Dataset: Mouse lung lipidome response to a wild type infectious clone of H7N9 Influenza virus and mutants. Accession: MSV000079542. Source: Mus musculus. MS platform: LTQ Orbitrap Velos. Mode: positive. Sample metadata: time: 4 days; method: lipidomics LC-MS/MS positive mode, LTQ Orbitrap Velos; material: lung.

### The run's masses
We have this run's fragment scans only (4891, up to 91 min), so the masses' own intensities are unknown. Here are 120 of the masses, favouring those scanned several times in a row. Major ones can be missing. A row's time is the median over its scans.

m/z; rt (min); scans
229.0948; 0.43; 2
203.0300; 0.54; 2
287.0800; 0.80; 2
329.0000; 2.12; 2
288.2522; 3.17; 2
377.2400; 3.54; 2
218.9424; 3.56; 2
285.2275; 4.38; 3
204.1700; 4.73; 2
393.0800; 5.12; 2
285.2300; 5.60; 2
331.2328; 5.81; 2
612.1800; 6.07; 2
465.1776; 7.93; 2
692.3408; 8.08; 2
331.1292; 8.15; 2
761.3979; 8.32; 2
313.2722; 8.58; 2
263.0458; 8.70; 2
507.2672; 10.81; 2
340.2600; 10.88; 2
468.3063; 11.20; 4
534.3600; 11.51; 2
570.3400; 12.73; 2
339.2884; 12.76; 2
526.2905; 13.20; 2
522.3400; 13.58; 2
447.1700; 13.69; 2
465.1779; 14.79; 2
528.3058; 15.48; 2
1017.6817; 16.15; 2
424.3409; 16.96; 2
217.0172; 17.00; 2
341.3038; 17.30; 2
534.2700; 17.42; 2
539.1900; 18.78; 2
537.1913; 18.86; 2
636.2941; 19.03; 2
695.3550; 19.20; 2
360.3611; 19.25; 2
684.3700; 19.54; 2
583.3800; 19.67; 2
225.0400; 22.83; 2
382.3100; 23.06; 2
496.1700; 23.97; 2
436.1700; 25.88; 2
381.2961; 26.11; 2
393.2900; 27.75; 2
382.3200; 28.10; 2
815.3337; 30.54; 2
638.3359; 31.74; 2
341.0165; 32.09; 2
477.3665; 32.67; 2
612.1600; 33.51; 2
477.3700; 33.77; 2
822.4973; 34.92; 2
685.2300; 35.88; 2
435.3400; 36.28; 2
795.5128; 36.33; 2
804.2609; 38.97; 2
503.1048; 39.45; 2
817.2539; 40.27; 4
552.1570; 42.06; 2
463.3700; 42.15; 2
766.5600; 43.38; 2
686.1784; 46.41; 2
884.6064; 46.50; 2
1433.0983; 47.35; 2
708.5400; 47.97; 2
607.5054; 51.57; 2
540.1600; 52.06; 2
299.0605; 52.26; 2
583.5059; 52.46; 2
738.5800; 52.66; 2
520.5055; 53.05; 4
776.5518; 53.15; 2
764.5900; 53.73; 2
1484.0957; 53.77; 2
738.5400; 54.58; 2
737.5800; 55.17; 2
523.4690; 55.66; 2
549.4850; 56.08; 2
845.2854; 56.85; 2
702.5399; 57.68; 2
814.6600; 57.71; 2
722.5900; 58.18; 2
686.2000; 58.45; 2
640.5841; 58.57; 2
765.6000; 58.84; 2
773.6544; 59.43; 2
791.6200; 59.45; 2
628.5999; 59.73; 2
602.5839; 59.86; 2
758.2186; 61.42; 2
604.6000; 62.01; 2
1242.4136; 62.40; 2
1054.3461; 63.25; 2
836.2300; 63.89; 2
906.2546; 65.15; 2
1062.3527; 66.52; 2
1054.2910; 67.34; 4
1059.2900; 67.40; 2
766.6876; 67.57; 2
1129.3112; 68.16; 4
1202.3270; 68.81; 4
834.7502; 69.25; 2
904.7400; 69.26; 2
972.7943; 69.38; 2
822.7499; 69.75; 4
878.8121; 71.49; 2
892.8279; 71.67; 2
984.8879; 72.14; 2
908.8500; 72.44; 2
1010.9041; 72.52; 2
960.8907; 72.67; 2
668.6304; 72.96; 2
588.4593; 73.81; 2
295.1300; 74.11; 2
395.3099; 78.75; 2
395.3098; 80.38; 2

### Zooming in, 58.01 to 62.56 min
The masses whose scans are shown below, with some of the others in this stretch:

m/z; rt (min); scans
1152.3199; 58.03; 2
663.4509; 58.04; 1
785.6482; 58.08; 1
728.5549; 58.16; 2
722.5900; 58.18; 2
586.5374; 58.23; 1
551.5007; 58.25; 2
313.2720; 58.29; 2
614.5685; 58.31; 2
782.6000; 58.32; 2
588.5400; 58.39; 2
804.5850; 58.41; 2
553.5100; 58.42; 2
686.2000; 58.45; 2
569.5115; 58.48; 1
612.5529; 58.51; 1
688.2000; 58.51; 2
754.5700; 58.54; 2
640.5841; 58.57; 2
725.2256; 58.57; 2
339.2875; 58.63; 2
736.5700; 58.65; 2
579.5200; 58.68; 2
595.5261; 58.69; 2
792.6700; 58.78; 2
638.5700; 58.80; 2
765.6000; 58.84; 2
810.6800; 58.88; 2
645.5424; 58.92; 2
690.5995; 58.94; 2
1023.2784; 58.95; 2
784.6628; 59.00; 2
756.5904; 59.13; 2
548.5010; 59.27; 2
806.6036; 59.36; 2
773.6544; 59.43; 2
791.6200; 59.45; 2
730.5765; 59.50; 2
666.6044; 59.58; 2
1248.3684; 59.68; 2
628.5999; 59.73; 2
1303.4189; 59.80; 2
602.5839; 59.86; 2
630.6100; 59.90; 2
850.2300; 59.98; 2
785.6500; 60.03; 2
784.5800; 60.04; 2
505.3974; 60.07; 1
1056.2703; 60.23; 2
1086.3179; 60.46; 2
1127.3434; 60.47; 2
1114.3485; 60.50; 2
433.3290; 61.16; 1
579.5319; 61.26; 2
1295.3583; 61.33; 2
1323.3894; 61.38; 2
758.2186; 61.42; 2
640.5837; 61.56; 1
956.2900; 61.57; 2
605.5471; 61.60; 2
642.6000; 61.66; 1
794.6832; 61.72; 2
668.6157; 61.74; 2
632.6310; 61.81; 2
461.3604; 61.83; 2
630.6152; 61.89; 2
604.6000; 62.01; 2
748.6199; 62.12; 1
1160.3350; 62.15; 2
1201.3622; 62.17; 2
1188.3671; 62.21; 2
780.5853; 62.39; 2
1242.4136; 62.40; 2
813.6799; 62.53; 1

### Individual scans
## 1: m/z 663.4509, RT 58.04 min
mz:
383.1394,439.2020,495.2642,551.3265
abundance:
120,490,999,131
Likely Tris(2,4-di-tert-butylphenyl)phosphate, CC(C)(C)c1ccc(OP(=O)(Oc2ccc(C(C)(C)C)cc2C(C)(C)C)Oc2ccc(C(C)(C)C)cc2C(C)(C)C)c(C(C)(C)C)c1 or a close isomer (C42H63O4P, [M+H]+). (p = 0.83). Likely class: Organic phosphoric acids and derivatives.
Candidates for C42H63O4P [M+H]+, with the chance of each: Tris(2,4-di-tert-butylphenyl)phosphate, CC(C)(C)c1ccc(OP(=O)(Oc2ccc(C(C)(C)C)cc2C(C)(C)C)Oc2ccc(C(C)(C)C)cc2C(C)(C)C)c(C(C)(C)C)c1, p=0.43 | tris(3,5-ditert-butylphenyl) phosphate, CC(C)(C)c1cc(OP(=O)(Oc2cc(C(C)(C)C)cc(C(C)(C)C)c2)Oc2cc(C(C)(C)C)cc(C(C)(C)C)c2)cc(C(C)(C)C)c1, p=0.03 | none of these, p=0.54

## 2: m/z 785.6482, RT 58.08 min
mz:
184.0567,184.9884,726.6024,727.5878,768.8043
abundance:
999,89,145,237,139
Tentative composition C45H90N2O6P+. Some main peaks are unassigned, so the spectrum may be mixed.

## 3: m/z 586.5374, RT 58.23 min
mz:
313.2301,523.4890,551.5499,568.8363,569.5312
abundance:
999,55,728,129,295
Tentative composition C35H72NO5+. This scan alone may not settle the call. Some main peaks are unassigned, so the spectrum may be mixed.

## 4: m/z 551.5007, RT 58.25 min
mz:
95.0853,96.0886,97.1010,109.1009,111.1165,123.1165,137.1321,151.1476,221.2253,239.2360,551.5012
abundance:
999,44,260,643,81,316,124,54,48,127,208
Ion formula C35H67O4+; adduct and structure open. (p = 1.00) Likely class: Glycerolipids.

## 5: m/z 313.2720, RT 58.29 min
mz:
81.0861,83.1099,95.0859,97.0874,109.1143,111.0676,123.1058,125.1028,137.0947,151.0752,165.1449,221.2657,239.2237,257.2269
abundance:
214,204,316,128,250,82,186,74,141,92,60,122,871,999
Tentative composition C19H37O3+. Some main peaks are unassigned, so the spectrum may be mixed.

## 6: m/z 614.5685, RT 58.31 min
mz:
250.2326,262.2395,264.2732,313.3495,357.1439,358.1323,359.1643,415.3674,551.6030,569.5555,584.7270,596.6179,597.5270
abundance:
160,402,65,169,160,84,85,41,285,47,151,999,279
Tentative composition C37H76NO5+. This scan alone may not settle the call. Some main peaks are unassigned, so the spectrum may be mixed.

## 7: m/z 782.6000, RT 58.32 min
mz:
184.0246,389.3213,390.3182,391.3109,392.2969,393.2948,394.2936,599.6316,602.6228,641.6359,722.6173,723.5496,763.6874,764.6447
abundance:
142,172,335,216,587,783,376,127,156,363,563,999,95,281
Tentative composition C45H85NO7P+. This scan alone may not settle the call.

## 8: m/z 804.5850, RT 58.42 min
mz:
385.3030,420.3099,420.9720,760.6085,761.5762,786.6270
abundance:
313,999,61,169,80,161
Ion formula C47H83NO7P+; adduct and structure open. (p = 0.98) Likely class: Glycerophospholipids. This scan alone may not settle the call.

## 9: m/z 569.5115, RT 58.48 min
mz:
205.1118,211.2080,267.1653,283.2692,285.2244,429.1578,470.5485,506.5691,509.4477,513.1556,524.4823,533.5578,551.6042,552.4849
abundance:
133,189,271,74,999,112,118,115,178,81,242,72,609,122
Tentative composition C35H69O5+. This scan alone may not settle the call. Some main peaks are unassigned, so the spectrum may be mixed.

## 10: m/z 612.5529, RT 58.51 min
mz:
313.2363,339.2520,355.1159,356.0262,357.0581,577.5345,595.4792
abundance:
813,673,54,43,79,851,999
Ion formula C37H74NO5+; adduct and structure open. This scan alone may not settle the call. Some main peaks are unassigned, so the spectrum may be mixed.

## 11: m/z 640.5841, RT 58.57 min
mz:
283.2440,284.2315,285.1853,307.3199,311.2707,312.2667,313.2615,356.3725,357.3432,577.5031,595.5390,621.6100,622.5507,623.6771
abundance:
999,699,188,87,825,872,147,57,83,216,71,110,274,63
Tentative composition C39H78NO5+.

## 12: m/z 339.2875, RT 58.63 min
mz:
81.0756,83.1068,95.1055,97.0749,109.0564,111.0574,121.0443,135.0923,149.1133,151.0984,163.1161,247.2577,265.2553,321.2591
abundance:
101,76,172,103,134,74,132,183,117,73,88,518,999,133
Ion formula C21H39O3+; adduct and structure open. This scan alone may not settle the call. Some main peaks are unassigned, so the spectrum may be mixed.

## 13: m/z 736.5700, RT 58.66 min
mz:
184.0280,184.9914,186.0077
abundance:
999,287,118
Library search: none. Candidate ion formulas, none certain: C40H84NO6P2+, score 0.09.

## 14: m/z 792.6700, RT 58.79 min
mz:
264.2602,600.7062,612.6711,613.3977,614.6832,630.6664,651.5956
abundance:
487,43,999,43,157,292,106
Tentative composition C48H90NO7+.

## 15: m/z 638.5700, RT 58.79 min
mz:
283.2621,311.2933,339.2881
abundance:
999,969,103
C39H76NO5+; most likely C39H72O5 as [M+NH4]+. No structure assigned. (p = 0.99) Likely class: Glycerolipids.

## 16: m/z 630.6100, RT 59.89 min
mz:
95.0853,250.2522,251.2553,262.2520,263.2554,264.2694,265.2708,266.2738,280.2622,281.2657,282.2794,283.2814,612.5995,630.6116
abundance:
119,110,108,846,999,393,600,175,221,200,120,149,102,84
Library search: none. No confident formula. Mass differences fit H2O to 612.5995. Low-mass fragments fit 95.0853 C7H11+.

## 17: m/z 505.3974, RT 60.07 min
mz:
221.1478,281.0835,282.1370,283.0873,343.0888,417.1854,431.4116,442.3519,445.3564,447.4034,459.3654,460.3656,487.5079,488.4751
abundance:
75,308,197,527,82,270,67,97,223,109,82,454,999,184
Likely siloxane background ion. This scan alone may not settle the call. (p = 0.93)

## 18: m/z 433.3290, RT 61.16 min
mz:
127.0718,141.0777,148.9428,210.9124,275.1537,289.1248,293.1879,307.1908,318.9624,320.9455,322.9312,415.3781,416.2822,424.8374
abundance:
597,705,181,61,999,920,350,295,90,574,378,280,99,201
Tentative composition C27H45O4+. Some main peaks are unassigned, so the spectrum may be mixed.

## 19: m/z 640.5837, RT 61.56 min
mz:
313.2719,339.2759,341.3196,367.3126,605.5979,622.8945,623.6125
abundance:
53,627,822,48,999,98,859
Ion formula C39H78NO5+; adduct and structure open. Some main peaks are unassigned, so the spectrum may be mixed.

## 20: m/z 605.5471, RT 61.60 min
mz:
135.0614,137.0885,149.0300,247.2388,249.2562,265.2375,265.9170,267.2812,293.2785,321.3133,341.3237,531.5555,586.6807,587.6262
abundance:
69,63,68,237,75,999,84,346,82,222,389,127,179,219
Tentative composition C39H73O4+.

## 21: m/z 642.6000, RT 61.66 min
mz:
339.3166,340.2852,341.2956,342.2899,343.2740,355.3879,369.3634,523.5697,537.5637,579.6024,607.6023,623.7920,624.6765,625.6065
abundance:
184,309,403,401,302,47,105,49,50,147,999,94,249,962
Tentative composition C39H80NO5+.

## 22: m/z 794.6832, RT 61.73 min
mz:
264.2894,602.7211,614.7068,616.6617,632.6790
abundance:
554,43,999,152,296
Ion formula C48H92NO7+; adduct and structure open. This scan alone may not settle the call. Some main peaks are unassigned, so the spectrum may be mixed.

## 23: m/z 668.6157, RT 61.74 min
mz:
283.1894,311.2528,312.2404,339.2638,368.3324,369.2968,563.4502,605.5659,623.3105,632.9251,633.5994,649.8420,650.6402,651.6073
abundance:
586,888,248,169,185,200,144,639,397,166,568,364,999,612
Tentative composition C41H82NO5+. Some main peaks are unassigned, so the spectrum may be mixed.

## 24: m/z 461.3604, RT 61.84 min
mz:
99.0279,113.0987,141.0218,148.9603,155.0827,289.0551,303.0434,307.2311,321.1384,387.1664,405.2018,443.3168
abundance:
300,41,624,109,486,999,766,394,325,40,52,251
Ion formula C29H49O4+; adduct and structure open. This scan alone may not settle the call. Some main peaks are unassigned, so the spectrum may be mixed.

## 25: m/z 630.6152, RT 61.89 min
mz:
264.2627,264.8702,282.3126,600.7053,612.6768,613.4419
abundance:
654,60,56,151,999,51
Ion formula C42H80NO2+; adduct and structure open. This scan alone may not settle the call. Some main peaks are unassigned, so the spectrum may be mixed.

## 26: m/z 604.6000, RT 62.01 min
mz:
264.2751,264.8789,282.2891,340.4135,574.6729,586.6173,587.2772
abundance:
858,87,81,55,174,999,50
Ion formula C40H78NO2+; adduct and structure open. This scan alone may not settle the call. Some main peaks are unassigned, so the spectrum may be mixed.

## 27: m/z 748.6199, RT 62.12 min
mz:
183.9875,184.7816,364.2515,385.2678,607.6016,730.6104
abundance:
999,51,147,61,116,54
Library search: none. Candidate ion formulas, none certain: C42H87NO7P+, score 0.79. The first would be C42H86NO7P as [M+H]+. Mass differences fit C2H8NO4P to 607.6016.

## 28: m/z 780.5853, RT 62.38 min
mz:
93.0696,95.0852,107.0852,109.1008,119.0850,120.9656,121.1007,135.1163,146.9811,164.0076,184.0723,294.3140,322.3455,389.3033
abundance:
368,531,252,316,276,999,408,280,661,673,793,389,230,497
Ion formula C45H83NO7P+; adduct and structure open. (p = 0.94) Likely class: Glycerophospholipids.

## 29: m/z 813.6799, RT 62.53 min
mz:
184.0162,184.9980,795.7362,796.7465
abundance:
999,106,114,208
Lipid SM 42:2;O2 (C47H93N2O6P, [M+H]+); chains and positions are not fixed. Another ion of the same compound would help confirm this. (p = 0.90)

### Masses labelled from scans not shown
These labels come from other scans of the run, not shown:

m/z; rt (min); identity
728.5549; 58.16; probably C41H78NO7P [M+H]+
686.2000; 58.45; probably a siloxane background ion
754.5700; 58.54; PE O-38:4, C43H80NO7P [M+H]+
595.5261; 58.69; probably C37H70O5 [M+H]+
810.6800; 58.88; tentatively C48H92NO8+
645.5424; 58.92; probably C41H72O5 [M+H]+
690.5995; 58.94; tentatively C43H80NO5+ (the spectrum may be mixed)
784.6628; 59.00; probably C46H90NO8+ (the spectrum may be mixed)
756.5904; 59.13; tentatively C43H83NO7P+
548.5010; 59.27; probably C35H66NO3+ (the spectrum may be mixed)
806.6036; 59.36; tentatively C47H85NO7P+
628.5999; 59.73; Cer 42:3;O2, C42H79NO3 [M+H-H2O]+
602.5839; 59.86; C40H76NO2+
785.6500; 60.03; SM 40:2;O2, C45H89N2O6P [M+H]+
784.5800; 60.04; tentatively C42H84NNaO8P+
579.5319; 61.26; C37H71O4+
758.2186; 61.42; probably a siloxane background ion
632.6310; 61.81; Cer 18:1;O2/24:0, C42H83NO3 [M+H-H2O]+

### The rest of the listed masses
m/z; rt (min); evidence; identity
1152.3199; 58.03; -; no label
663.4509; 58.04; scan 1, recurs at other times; likely Tris(2,4-di-tert-butylphenyl)phosphate or an isomer, C42H63O4P [M+H]+, usually a lab contaminant (perhaps background, or a peak's tail)
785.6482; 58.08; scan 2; tentatively C45H90N2O6P+ (the spectrum may be mixed)
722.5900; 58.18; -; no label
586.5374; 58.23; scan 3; tentatively C35H72NO5+ (the spectrum may be mixed)
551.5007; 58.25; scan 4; C35H67O4+
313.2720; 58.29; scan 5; tentatively C19H37O3+ (the spectrum may be mixed)
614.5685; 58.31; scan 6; tentatively C37H76NO5+ (the spectrum may be mixed)
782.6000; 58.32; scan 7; tentatively C45H85NO7P+
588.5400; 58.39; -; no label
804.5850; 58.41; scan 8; probably C47H83NO7P+
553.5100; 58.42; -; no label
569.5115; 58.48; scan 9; tentatively C35H69O5+ (the spectrum may be mixed)
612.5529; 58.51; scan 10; probably C37H74NO5+ (the spectrum may be mixed)
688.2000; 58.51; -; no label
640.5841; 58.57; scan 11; tentatively C39H78NO5+
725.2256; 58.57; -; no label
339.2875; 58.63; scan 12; probably C21H39O3+ (the spectrum may be mixed)
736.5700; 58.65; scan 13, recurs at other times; no label (perhaps background, or a peak's tail)
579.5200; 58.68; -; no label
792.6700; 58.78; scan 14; tentatively C48H90NO7+
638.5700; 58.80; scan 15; probably C39H72O5 [M+NH4]+
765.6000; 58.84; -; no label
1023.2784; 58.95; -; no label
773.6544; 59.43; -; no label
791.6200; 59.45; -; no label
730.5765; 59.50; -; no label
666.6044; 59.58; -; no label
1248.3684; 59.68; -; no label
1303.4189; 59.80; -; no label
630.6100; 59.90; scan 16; no label
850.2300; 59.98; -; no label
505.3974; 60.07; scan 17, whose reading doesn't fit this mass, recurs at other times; no label (perhaps background, or a peak's tail)
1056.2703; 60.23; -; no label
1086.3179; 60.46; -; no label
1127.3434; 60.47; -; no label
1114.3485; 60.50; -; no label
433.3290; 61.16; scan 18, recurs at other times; tentatively C27H45O4+ (the spectrum may be mixed) (perhaps background, or a peak's tail)
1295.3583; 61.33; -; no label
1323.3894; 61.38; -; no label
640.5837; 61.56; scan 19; probably C39H78NO5+ (the spectrum may be mixed)
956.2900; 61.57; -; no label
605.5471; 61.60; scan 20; tentatively C39H73O4+
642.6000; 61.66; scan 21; tentatively C39H80NO5+
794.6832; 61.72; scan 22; probably C48H92NO7+ (the spectrum may be mixed)
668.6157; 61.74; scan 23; tentatively C41H82NO5+ (the spectrum may be mixed)
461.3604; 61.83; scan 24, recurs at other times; probably C29H49O4+ (the spectrum may be mixed) (perhaps background, or a peak's tail)
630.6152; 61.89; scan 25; probably C42H80NO2+ (the spectrum may be mixed)
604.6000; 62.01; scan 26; probably C40H78NO2+ (the spectrum may be mixed)
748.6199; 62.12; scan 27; no label
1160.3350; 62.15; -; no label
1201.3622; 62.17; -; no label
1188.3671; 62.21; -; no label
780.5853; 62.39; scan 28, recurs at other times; C45H83NO7P+ (perhaps background, or a peak's tail)
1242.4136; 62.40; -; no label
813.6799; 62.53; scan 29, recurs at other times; likely SM 42:2;O2, C47H93N2O6P [M+H]+ (perhaps background, or a peak's tail)